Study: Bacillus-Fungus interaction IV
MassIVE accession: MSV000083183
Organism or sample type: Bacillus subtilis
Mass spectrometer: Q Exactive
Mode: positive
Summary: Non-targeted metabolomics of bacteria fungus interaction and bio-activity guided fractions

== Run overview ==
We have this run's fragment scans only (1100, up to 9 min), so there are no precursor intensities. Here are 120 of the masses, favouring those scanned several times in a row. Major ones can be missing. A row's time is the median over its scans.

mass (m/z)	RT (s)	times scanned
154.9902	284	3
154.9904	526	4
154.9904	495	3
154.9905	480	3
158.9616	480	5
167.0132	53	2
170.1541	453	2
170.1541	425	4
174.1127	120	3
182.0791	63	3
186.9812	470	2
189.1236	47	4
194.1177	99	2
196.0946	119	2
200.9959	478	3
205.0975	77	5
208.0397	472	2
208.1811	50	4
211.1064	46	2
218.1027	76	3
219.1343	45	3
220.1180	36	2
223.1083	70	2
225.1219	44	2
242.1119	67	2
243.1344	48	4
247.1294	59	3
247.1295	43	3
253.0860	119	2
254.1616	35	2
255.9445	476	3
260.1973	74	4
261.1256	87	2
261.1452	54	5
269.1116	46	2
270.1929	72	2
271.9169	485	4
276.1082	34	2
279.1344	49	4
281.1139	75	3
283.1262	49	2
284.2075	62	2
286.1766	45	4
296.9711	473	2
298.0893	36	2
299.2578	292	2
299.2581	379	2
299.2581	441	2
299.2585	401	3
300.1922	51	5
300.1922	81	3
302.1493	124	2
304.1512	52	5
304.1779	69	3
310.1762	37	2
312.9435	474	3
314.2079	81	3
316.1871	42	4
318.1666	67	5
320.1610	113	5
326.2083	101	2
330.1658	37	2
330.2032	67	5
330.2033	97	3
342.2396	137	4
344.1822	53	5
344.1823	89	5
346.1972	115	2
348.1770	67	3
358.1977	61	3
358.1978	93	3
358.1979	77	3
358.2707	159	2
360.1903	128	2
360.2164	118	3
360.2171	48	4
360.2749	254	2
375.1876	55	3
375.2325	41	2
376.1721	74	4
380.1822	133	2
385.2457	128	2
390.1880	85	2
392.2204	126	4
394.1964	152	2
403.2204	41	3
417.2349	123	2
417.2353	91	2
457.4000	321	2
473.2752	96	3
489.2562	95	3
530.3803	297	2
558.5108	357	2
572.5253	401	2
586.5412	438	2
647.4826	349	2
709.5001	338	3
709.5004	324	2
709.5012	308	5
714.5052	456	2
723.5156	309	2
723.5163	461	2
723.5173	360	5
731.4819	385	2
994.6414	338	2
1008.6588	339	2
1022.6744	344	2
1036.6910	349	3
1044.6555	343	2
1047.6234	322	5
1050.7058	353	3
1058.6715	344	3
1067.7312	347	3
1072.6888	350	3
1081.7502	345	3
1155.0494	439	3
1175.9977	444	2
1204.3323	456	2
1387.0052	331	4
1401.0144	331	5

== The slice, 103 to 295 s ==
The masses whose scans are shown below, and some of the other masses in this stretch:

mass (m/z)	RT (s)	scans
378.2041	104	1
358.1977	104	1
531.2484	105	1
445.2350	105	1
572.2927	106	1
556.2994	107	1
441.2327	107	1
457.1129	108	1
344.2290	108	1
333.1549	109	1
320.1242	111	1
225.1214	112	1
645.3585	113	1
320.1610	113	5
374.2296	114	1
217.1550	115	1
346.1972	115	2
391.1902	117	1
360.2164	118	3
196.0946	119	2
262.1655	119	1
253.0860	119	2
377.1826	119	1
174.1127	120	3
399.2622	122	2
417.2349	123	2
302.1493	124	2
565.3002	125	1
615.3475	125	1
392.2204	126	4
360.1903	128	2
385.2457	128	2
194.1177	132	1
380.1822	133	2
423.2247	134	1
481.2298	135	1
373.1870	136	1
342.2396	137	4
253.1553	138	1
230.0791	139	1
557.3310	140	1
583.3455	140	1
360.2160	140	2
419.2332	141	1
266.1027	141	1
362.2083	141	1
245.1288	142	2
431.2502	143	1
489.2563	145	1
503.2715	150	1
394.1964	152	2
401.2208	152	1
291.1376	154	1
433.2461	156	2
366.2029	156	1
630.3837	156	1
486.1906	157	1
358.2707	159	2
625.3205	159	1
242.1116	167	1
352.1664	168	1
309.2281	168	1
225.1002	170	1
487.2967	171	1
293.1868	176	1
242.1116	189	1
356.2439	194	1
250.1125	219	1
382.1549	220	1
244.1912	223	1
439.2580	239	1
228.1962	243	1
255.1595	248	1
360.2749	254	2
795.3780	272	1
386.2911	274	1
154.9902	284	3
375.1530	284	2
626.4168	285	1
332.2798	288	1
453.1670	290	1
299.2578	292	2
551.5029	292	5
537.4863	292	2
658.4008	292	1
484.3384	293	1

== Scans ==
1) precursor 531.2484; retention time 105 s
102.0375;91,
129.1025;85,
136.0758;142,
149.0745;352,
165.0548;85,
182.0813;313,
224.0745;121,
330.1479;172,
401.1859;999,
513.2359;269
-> Ion C23H39N4O8S+, likely [M+H]+ of C23H38N4O8S; structure open.
Annotated peaks:
- 102.0375 = C4H8NS+
- 129.1025 = C6H13N2O+
- 136.0758 = C8H10NO+
- 149.0745 = C5H13N2OS+
- 165.0548 = C9H9O3+
- 182.0813 = C9H12NO3+
- 224.0745 = C11H14NO2S+
- 330.1479 = C14H24N3O4S+
- 401.1859 = C17H29N4O5S+
- 513.2359 = C23H37N4O7S+ (loss of H2O)

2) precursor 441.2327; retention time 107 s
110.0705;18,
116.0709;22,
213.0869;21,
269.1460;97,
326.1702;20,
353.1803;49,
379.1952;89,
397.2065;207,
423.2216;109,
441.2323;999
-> Mass differences fit H2O to 423.2216. Candidate ion formulas, none certain: C18H34N4NaO7+ 0.50. Top candidate: [M+Na]+ of C18H34N4O7. Under C18H34N4NaO7+: assigned product ions: 423.2216 C18H32N4NaO6+, 397.2065 C16H30N4NaO6+, 379.1952 C16H28N4NaO5+, 353.1803 C14H26N4NaO5+, 269.1460 C8H21N4O6+, 213.0869 C9H13N2O4+, 116.0709 C5H10NO2+. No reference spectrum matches.

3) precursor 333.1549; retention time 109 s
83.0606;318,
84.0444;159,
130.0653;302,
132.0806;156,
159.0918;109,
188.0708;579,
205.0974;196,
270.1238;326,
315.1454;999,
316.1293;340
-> [M+H]+ of C16H20N4O4; a weak lead is Glutaminyl-tryptophan, NC(=O)CCC(N)C(=O)NC(Cc1c[nH]c2ccccc12)C(=O)O or something close to it. Class: Carboxylic acids and derivatives.
Annotated peaks:
- 83.0606 = C4H7N2+
- 84.0444 = C4H6NO+
- 130.0653 = C9H8N+
- 132.0806 = C9H10N+
- 159.0918 = C10H11N2+
- 188.0708 = C11H10NO2+
- 205.0974 = C11H13N2O2+
- 270.1238 = C15H16N3O2+ (loss of CH5NO2)
- 315.1454 = C16H19N4O3+ (loss of H2O)
- 316.1293 = C16H18N3O4+ (loss of NH3)

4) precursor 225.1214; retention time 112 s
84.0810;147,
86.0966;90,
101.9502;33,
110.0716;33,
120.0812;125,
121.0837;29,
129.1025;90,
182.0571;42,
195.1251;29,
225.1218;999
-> [M+Na]+ of C9H18N2O3; a weak lead is methyl (2S)-2-[(2-aminoacetyl)amino]-4-methylpentanoate, COC(=O)C(CC(C)C)NC(=O)CN or something close to it. Class: Carboxylic acids and derivatives. This ion alone may not settle the call.
Annotated peaks:
- 84.0810 = C5H10N+
- 86.0966 = C5H12N+
- 120.0812 = C8H10N+
- 129.1025 = C6H13N2O+ (loss of C3H5NaO2)
- 225.1218 = C9H18N2NaO3+ (precursor)

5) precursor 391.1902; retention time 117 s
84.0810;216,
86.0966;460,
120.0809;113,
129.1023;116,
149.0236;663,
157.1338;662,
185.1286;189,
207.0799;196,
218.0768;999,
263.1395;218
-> Fragments with one fitting formula: 157.1338 C8H17N2O+, 120.0809 C8H10N+, 86.0966 C5H12N+, 84.0810 C5H10N+. Often a marker: 86.0966 (leucine or isoleucine immonium), 84.0810 (lysine or pipecolate immonium); isomers are possible. Formula: undetermined. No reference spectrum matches.

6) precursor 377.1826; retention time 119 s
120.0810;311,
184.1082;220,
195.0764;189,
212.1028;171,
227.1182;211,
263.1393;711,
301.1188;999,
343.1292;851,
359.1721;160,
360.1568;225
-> [M+H]+ of C18H24N4O5; a weak lead is Asn-Pro-Phe, NC(=O)CC(N)C(=O)N1CCCC1C(=O)NC(Cc1ccccc1)C(=O)O or something close to it.
Annotated peaks:
- 120.0810 = C8H10N+
- 184.1082 = C8H14N3O2+
- 195.0764 = C9H11N2O3+
- 212.1028 = C9H14N3O3+
- 227.1182 = C14H15N2O+
- 263.1393 = C14H19N2O3+
- 301.1188 = C16H17N2O4+ (loss of C2H8N2O)
- 359.1721 = C18H23N4O4+ (loss of H2O)
- 360.1568 = C18H22N3O5+ (loss of NH3)

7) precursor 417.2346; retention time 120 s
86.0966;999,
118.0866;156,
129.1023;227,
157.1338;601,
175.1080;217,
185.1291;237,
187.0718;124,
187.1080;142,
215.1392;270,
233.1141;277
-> Best ion formula, uncertain: C18H33N4O7+.
Annotated peaks:
- 86.0966 = C5H12N+
- 118.0866 = C5H12NO2+
- 129.1023 = C6H13N2O+
- 157.1338 = C8H17N2O+
- 175.1080 = C7H15N2O3+
- 185.1291 = C9H17N2O2+
- 187.0718 = C7H11N2O4+
- 187.1080 = C8H15N2O3+
- 215.1392 = C10H19N2O3+
- 233.1141 = C9H17N2O5+

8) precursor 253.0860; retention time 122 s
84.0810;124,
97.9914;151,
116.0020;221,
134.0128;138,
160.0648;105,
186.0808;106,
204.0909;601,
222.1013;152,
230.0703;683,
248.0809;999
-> Likely calcium adduct ion: CaC10H17N2O3+.

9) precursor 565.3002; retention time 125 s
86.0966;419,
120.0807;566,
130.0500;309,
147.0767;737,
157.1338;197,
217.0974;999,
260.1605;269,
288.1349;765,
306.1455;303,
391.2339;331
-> Fragments with one fitting formula: 157.1338 C8H17N2O+, 147.0767 C5H11N2O3+, 130.0500 C5H8NO3+, 120.0807 C8H10N+, 86.0966 C5H12N+. Often a marker: 120.0807 (phenylalanine immonium), 86.0966 (leucine or isoleucine immonium); isomers are possible. Formula: undetermined. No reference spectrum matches.

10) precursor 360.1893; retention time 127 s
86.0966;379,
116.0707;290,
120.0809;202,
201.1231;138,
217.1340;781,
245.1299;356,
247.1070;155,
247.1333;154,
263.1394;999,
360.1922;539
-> Fragments with one fitting formula: 120.0809 C8H10N+, 116.0707 C5H10NO2+, 86.0966 C5H12N+. Often a marker: 120.0809 (phenylalanine immonium), 86.0966 (leucine or isoleucine immonium); isomers are possible. Formula: undetermined. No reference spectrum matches.

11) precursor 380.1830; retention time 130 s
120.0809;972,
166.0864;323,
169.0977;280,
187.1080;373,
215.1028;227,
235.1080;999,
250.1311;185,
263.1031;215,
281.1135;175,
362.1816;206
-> Ion C18H26N3O6+, likely [M+H]+ of C18H25N3O6; structure open.
Annotated peaks:
- 120.0809 = C8H10N+
- 166.0864 = C9H12NO2+
- 169.0977 = C8H13N2O2+
- 187.1080 = C8H15N2O3+
- 215.1028 = C9H15N2O4+
- 235.1080 = C12H15N2O3+
- 250.1311 = C13H18N2O3+•
- 263.1031 = C13H15N2O4+
- 281.1135 = C13H17N2O5+ (loss of C5H9NO)

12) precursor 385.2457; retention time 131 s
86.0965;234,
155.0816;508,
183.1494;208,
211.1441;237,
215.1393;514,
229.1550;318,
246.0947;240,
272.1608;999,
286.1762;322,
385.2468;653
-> Ion C18H33N4O5+, likely [M+H]+ of C18H32N4O5; structure open.
Structure candidates for C18H32N4O5 [M+H]+, most likely first:
- CCC(C)C(NC(=O)CNC(=O)C1CCCN1C(=O)C(N)C(C)C)C(=O)O (in silico): 0.12
- CC(C)CC(NC(=O)CNC(=O)C1CCCN1C(=O)C(N)C(C)C)C(=O)O (in silico): 0.04
- none of these: 0.84
Annotated peaks:
- 86.0965 = C5H12N+
- 155.0816 = C7H11N2O2+
- 183.1494 = C10H19N2O+
- 211.1441 = C11H19N2O2+
- 215.1393 = C10H19N2O3+
- 229.1550 = C11H21N2O3+
- 272.1608 = C12H22N3O4+
- 286.1762 = C13H24N3O4+ (loss of C5H9NO)
- 385.2468 = C18H33N4O5+ (precursor)

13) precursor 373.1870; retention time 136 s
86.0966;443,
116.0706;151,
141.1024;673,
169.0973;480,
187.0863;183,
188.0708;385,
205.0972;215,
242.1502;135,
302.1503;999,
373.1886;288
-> [M+H]+ of C19H24N4O4; probably CC(N)C(=O)N1CCCC1C(=O)NC(Cc1c[nH]c2ccccc12)C(=O)O or a near isomer.
Annotated peaks:
- 86.0966 = C5H12N+
- 116.0706 = C5H10NO2+
- 141.1024 = C7H13N2O+
- 169.0973 = C8H13N2O2+
- 187.0863 = C11H11N2O+
- 188.0708 = C11H10NO2+
- 205.0972 = C11H13N2O2+
- 242.1502 = C11H20N3O3+
- 302.1503 = C16H20N3O3+ (loss of C3H5NO)
- 373.1886 = C19H25N4O4+ (precursor)

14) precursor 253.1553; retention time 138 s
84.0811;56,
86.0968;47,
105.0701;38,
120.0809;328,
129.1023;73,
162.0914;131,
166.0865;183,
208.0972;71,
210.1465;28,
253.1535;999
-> [M+NH4]+ of C13H17NO3, probably Phe-C4:0, CCCC(=O)NC(Cc1ccccc1)C(=O)O.
Structure candidates for C13H17NO3 [M+NH4]+, most likely first:
- Phe-C4:0, CCCC(=O)NC(Cc1ccccc1)C(=O)O: 0.74
- none of these: 0.26
Annotated peaks:
- 84.0811 = C5H10N+
- 86.0968 = C5H12N+
- 105.0701 = C8H9+
- 120.0809 = C8H10N+ phenylalanine immonium
- 129.1023 = C6H13N2O+
- 162.0914 = C10H12NO+ (loss of C3H9NO2)
- 166.0865 = C9H12NO2+ from *NC(Cc1ccccc1)C(=O)O
- 208.0972 = C11H14NO3+ (loss of C2H7N)
- 253.1535 = C13H21N2O3+ (precursor)

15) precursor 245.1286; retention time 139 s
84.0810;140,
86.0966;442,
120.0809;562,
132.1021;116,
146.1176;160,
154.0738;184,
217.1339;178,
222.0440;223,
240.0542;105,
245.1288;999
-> [M+H]+ of C14H16N2O2; a weak lead is cyclo(L-Phe-D-Pro), O=C1NC(Cc2ccccc2)C(=O)N2CCCC12 or something close to it. Class: Carboxylic acids and derivatives.
Annotated peaks:
- 84.0810 = C5H10N+
- 86.0966 = C5H12N+
- 120.0809 = C8H10N+
- 154.0738 = C7H10N2O2+•
- 217.1339 = C13H17N2O+ (loss of CO)
- 245.1288 = C14H17N2O2+ (precursor)

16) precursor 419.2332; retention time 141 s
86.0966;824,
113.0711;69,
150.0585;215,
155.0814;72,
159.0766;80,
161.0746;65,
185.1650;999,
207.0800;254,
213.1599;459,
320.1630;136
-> Ion C18H35N4O5S+, likely [M+H]+ of C18H34N4O5S; structure open.
Annotated peaks:
- 86.0966 = C5H12N+
- 113.0711 = C5H9N2O+
- 150.0585 = C5H12NO2S+
- 155.0814 = C7H11N2O2+
- 159.0766 = C6H11N2O3+
- 161.0746 = C6H13N2OS+
- 185.1650 = C10H21N2O+
- 213.1599 = C11H21N2O2+
- 320.1630 = C13H26N3O4S+ (loss of C5H9NO)

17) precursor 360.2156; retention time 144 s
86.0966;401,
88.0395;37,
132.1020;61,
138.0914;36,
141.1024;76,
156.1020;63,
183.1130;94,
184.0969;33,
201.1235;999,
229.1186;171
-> Ion C16H30N3O6+, likely [M+H]+ of C16H29N3O6; structure open.
Structure candidates for C16H29N3O6 [M+H]+, most likely first:
- Ile-Asp-Ile, CCC(C)C(N)C(=O)NC(CC(=O)O)C(=O)NC(C(=O)O)C(C)CC: 0.13
- Leu-Asp-Ile, CCC(C)C(NC(=O)C(CC(=O)O)NC(=O)C(N)CC(C)C)C(=O)O: 0.08
- Ile-Asp-Leu, CCC(C)C(N)C(=O)NC(CC(=O)O)C(=O)NC(CC(C)C)C(=O)O: 0.06
- Leu-Asp-Leu, CC(C)CC(N)C(=O)NC(CC(=O)O)C(=O)NC(CC(C)C)C(=O)O: 0.06
- none of these: 0.67
Annotated peaks:
- 86.0966 = C5H12N+
- 132.1020 = C6H14NO2+
- 141.1024 = C7H13N2O+
- 156.1020 = C8H14NO2+
- 183.1130 = C9H15N2O2+
- 201.1235 = C9H17N2O3+
- 229.1186 = C10H17N2O4+

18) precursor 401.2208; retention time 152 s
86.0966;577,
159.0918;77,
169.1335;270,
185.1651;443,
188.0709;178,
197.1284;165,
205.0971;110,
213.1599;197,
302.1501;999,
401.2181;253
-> [M+H]+ of C21H28N4O4; a weak lead is CC(C)C(N)C(=O)N1CCCC1C(=O)NC(Cc1c[nH]c2ccccc12)C(=O)O or something close to it. Class: Carboxylic acids and derivatives.
Annotated peaks:
- 86.0966 = C5H12N+
- 159.0918 = C10H11N2+
- 169.1335 = C9H17N2O+
- 185.1651 = C10H21N2O+
- 188.0709 = C11H10NO2+
- 197.1284 = C10H17N2O2+
- 205.0971 = C11H13N2O2+
- 213.1599 = C11H21N2O2+
- 302.1501 = C16H20N3O3+ (loss of C5H9NO)
- 401.2181 = C21H29N4O4+ (precursor)

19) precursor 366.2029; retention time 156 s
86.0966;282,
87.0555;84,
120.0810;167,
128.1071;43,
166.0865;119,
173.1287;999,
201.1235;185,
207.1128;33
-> [M+H]+ of C18H27N3O5; a weak lead is Ser-Leu-Phe, CC(C)CC(NC(=O)C(N)CO)C(=O)NC(Cc1ccccc1)C(=O)O or something close to it. Class: Polypeptides.
Structure candidates for C18H27N3O5 [M+H]+, most likely first:
- Ser-Leu-Phe, CC(C)CC(NC(=O)C(N)CO)C(=O)NC(Cc1ccccc1)C(=O)O: 0.26
- Ser-Ile-Phe, CCC(C)C(NC(=O)C(N)CO)C(=O)NC(Cc1ccccc1)C(=O)O: 0.07
- none of these: 0.67
Annotated peaks:
- 86.0966 = C5H12N+
- 87.0555 = C3H7N2O+
- 120.0810 = C8H10N+
- 128.1071 = C7H14NO+
- 166.0865 = C9H12NO2+
- 173.1287 = C8H17N2O2+
- 201.1235 = C9H17N2O3+

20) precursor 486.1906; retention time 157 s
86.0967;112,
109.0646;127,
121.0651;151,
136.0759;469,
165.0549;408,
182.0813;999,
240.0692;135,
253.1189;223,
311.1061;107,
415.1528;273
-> Best ion formula, uncertain: C21H32N3O8S+.
Annotated peaks:
- 86.0967 = C5H12N+
- 109.0646 = C7H9O+
- 121.0651 = C8H9O+
- 136.0759 = C8H10NO+
- 165.0549 = C9H9O3+
- 182.0813 = C9H12NO3+
- 240.0692 = C11H14NO3S+
- 253.1189 = C12H17N2O4+
- 311.1061 = C14H19N2O4S+
- 415.1528 = C18H27N2O7S+ (loss of C3H5NO)

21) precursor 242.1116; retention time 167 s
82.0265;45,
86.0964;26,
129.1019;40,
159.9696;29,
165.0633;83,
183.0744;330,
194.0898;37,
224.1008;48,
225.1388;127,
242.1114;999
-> Ion C8H17N3NaO4+, likely [M+Na]+ of C8H17N3O4; structure open.
Annotated peaks:
- 82.0265 = C2H5NNaO+
- 86.0964 = C5H12N+
- 129.1019 = C6H13N2O+
- 165.0633 = C6H10N2NaO2+ (loss of C2H7NO2)
- 183.0744 = C6H12N2NaO3+ (loss of C2H5NO)
- 194.0898 = C7H13N3NaO2+ (loss of CH4O2)
- 224.1008 = C8H15N3NaO3+ (loss of H2O)
- 242.1114 = C8H17N3NaO4+ (precursor)

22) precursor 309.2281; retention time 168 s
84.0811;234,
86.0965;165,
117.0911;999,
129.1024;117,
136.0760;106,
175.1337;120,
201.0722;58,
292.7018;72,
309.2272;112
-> Fragments with one fitting formula: 136.0760 C8H10NO+, 129.1024 C6H13N2O+, 86.0965 C5H12N+, 84.0811 C5H10N+. Often a marker: 86.0965 (leucine or isoleucine immonium), 84.0811 (lysine or pipecolate immonium); isomers are possible. Formula: undetermined. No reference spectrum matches.

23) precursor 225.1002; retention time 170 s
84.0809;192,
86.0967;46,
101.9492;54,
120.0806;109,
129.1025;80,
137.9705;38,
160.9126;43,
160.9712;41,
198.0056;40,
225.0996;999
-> Mass differences fit C2H8NO4P to 84.0809. Fragments with one fitting formula: 129.1025 C6H13N2O+, 120.0806 C8H10N+, 86.0967 C5H12N+, 84.0809 C5H10N+. Often a marker: 120.0806 (phenylalanine immonium), 86.0967 (leucine or isoleucine immonium), 84.0809 (lysine or pipecolate immonium); isomers are possible. Formula: undetermined. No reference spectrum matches.

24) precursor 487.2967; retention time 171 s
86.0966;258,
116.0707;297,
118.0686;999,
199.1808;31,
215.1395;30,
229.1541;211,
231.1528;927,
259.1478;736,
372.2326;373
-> Fragments with one fitting formula: 116.0707 C5H10NO2+, 86.0966 C5H12N+. Often a marker: 86.0966 (leucine or isoleucine immonium); isomers are possible. Formula: undetermined. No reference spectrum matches.

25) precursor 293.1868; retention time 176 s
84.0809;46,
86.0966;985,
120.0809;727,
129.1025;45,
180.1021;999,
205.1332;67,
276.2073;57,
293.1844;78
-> [M+H]+ of C16H24N2O3; a weak lead is COC(=O)C(Cc1ccccc1)NC(=O)C(N)CC(C)C or something close to it. Class: Carboxylic acids and derivatives.
Annotated peaks:
- 84.0809 = C5H10N+
- 86.0966 = C5H12N+
- 120.0809 = C8H10N+
- 129.1025 = C6H13N2O+
- 180.1021 = C10H14NO2+
- 205.1332 = C12H17N2O+ (loss of C4H8O2)
- 293.1844 = C16H25N2O3+ (precursor)

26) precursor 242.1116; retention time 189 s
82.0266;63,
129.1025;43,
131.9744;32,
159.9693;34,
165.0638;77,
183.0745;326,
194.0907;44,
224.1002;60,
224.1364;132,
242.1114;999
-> Ion C8H17N3NaO4+, likely [M+Na]+ of C8H17N3O4; structure open.
Annotated peaks:
- 82.0266 = C2H5NNaO+
- 129.1025 = C6H13N2O+
- 165.0638 = C6H10N2NaO2+ (loss of C2H7NO2)
- 183.0745 = C6H12N2NaO3+ (loss of C2H5NO)
- 194.0907 = C7H13N3NaO2+ (loss of CH4O2)
- 224.1002 = C8H15N3NaO3+ (loss of H2O)
- 242.1114 = C8H17N3NaO4+ (precursor)

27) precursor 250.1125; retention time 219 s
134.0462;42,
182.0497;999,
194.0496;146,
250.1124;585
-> [M+H]+ of C11H15N5S; best candidate, uncertain: N-(3-methylbut-2-enyl)-2-methylsulfanyl-7H-purin-6-amine, CSc1nc(NCC=C(C)C)c2[nH]cnc2n1.
Structure candidates for C11H15N5S [M+H]+, most likely first:
- N-(3-methylbut-2-enyl)-2-methylsulfanyl-7H-purin-6-amine, CSc1nc(NCC=C(C)C)c2[nH]cnc2n1: 0.61
- none of these: 0.39
Annotated peaks:
- 134.0462 = C5H4N5+
- 182.0497 = C6H8N5S+ (loss of C5H8)
- 194.0496 = C7H8N5S+ (loss of C4H8)
- 250.1124 = C11H16N5S+ (precursor)

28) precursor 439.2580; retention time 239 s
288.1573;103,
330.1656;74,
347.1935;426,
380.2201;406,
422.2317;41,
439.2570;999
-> Candidate ion formulas, none certain: C24H36N2NaO4+ 0.08. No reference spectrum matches.

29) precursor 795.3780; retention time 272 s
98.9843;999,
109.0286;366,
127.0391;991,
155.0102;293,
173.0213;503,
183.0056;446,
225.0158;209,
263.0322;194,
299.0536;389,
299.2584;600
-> Best ion formula, uncertain: C33H64O19P+.
Annotated peaks:
- 98.9843 = H4O4P+
- 109.0286 = C6H5O2+
- 127.0391 = C6H7O3+
- 155.0102 = C3H8O5P+
- 173.0213 = C3H10O6P+
- 183.0056 = C4H8O6P+
- 225.0158 = C6H10O7P+
- 263.0322 = C9H12O7P+
- 299.0536 = C9H16O9P+
- 299.2584 = C18H35O3+

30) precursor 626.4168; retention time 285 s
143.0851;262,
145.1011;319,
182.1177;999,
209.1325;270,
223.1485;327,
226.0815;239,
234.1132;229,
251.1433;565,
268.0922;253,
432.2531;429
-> Best ion formula, uncertain: C36H56N3O6+.
Annotated peaks:
- 143.0851 = C11H11+
- 145.1011 = C11H13+
- 182.1177 = C10H16NO2+
- 209.1325 = C16H17+
- 223.1485 = C17H19+
- 226.0815 = C9H12N3O4+
- 234.1132 = C13H16NO3+
- 251.1433 = C18H19O+
- 268.0922 = C11H14N3O5+
- 432.2531 = C25H36O6+•

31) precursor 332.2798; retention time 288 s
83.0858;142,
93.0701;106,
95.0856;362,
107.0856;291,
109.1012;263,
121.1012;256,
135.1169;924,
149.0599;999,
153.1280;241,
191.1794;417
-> Best ion formula, uncertain: C18H38NO4+.
Structure candidates for C18H34O4 [M+NH4]+, most likely first:
- CC(C)CC(C)(C#CC(C)(CC(C)C)OCCO)OCCO: 0.20
- none of these: 0.80
Annotated peaks:
- 83.0858 = C6H11+
- 93.0701 = C7H9+
- 95.0856 = C7H11+
- 107.0856 = C8H11+
- 109.1012 = C8H13+
- 121.1012 = C9H13+
- 135.1169 = C10H15+
- 153.1280 = C10H17O+

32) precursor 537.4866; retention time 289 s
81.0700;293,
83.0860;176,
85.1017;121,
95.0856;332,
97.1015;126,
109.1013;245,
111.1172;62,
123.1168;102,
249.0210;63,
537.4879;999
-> Fragments with one fitting formula: 123.1168 C9H15+, 111.1172 C8H15+, 109.1013 C8H13+, 97.1015 C7H13+, 95.0856 C7H11+, 85.1017 C6H13+, 83.0860 C6H11+, 81.0700 C6H9+. Candidate ion formulas, none certain: C34H65O4+ 0.44. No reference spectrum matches.

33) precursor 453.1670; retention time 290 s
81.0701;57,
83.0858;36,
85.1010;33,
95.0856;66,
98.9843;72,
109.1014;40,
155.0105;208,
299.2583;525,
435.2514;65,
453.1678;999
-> Fragments with one fitting formula: 109.1014 C8H13+, 95.0856 C7H11+, 85.1010 C6H13+, 83.0858 C6H11+, 81.0701 C6H9+. Formula: undetermined. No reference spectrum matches.

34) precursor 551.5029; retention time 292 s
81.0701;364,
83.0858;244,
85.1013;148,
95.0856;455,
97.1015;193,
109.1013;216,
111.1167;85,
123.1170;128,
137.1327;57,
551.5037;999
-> Best ion formula, uncertain: C35H67O4+.
Annotated peaks:
- 81.0701 = C6H9+
- 83.0858 = C6H11+
- 85.1013 = C6H13+
- 95.0856 = C7H11+
- 97.1015 = C7H13+
- 109.1013 = C8H13+
- 111.1167 = C8H15+
- 123.1170 = C9H15+
- 137.1327 = C10H17+
- 551.5037 = C35H67O4+ (precursor)

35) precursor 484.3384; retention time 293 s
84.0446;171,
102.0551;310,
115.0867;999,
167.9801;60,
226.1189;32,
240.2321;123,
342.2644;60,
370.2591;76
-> Ion C25H46N3O6+, likely [M+H]+ of C25H45N3O6; structure open.
Annotated peaks:
- 84.0446 = C4H6NO+
- 102.0551 = C4H8NO2+
- 115.0867 = C5H11N2O+
- 240.2321 = C15H30NO+
- 342.2644 = C19H36NO4+
- 370.2591 = C20H36NO5+

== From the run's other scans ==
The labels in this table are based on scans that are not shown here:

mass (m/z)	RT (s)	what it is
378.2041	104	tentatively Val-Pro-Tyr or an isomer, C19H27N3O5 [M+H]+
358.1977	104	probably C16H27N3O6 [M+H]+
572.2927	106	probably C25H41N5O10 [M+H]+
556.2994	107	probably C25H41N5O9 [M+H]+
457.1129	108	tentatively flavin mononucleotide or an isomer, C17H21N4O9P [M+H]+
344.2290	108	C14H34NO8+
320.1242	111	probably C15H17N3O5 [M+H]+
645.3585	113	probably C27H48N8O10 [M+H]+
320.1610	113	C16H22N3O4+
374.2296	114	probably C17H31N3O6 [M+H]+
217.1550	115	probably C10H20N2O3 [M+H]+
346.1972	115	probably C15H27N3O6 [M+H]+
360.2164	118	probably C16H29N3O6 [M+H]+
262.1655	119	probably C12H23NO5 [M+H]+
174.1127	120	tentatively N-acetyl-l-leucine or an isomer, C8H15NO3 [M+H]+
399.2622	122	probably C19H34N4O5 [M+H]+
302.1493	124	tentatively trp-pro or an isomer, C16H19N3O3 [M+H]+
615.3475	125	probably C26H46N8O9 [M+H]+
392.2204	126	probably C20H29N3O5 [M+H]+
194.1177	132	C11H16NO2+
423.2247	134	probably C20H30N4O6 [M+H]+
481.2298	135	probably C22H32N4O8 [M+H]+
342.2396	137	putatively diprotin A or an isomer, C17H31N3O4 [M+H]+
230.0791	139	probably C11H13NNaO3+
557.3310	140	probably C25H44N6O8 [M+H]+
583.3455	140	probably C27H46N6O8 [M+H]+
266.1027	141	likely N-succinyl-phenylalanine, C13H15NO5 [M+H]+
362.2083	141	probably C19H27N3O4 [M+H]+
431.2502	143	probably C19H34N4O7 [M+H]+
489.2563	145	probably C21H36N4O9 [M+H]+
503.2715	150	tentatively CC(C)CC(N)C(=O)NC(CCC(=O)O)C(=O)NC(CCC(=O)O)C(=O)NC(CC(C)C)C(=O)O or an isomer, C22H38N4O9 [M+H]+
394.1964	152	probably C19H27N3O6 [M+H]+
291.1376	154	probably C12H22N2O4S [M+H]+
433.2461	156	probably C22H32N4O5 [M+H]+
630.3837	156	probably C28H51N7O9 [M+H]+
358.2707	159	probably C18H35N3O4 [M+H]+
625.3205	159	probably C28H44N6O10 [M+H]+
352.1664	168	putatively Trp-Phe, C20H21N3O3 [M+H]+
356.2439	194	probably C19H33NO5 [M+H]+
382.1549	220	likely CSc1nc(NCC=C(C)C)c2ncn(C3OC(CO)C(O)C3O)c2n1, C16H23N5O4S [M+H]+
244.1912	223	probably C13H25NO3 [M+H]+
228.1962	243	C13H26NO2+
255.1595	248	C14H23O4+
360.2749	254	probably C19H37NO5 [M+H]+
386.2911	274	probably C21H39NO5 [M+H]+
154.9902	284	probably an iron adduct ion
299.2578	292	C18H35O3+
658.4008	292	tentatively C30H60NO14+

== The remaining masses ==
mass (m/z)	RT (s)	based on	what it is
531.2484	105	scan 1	probably C23H38N4O8S [M+H]+
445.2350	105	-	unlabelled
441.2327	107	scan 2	unlabelled
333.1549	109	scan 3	tentatively Glutaminyl-tryptophan or an isomer, C16H20N4O4 [M+H]+
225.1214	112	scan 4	tentatively methyl (2S)-2-[(2-aminoacetyl)amino]-4-methylpentanoate or an isomer, C9H18N2O3 [M+Na]+
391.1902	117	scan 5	unlabelled
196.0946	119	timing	probably [M+Na]+ of the molecule that gives 174.1127 (tentatively N-acetyl-l-leucine or an isomer)
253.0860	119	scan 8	probably a calcium adduct ion
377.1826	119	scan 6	tentatively Asn-Pro-Phe or an isomer, C18H24N4O5 [M+H]+
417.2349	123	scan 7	tentatively C18H33N4O7+
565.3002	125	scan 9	unlabelled
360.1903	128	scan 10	unlabelled
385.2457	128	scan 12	probably C18H32N4O5 [M+H]+
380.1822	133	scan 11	probably C18H25N3O6 [M+H]+
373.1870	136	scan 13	likely CC(N)C(=O)N1CCCC1C(=O)NC(Cc1c[nH]c2ccccc12)C(=O)O or an isomer, C19H24N4O4 [M+H]+
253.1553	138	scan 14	likely Phe-C4:0, C13H17NO3 [M+NH4]+
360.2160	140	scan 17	probably C16H29N3O6 [M+H]+
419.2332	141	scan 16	probably C18H34N4O5S [M+H]+
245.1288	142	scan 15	tentatively cyclo(L-Phe-D-Pro) or an isomer, C14H16N2O2 [M+H]+
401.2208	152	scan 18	tentatively CC(C)C(N)C(=O)N1CCCC1C(=O)NC(Cc1c[nH]c2ccccc12)C(=O)O or an isomer, C21H28N4O4 [M+H]+
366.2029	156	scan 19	tentatively Ser-Leu-Phe or an isomer, C18H27N3O5 [M+H]+
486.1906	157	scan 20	tentatively C21H32N3O8S+
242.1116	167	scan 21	probably C8H17N3O4 [M+Na]+
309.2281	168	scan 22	unlabelled
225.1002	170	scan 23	unlabelled
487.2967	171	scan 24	unlabelled
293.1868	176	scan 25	tentatively COC(=O)C(Cc1ccccc1)NC(=O)C(N)CC(C)C or an isomer, C16H24N2O3 [M+H]+
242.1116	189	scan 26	probably C8H17N3O4 [M+Na]+
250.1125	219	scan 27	tentatively N-(3-methylbut-2-enyl)-2-methylsulfanyl-7H-purin-6-amine, C11H15N5S [M+H]+
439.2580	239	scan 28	unlabelled
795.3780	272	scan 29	tentatively C33H64O19P+
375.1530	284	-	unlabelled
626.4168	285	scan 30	tentatively C36H56N3O6+
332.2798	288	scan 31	tentatively C18H38NO4+
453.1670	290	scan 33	unlabelled
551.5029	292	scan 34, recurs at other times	tentatively C35H67O4+ (perhaps background, or a peak's tail)
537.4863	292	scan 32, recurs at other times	unlabelled (perhaps background, or a peak's tail)
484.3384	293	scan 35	probably C25H45N3O6 [M+H]+

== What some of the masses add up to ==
- At 120 s, 2 masses probably come from one molecule, tentatively N-acetyl-l-leucine or an isomer (C8H15NO3): 174.1127 [M+H]+ and 196.0946 [M+Na]+.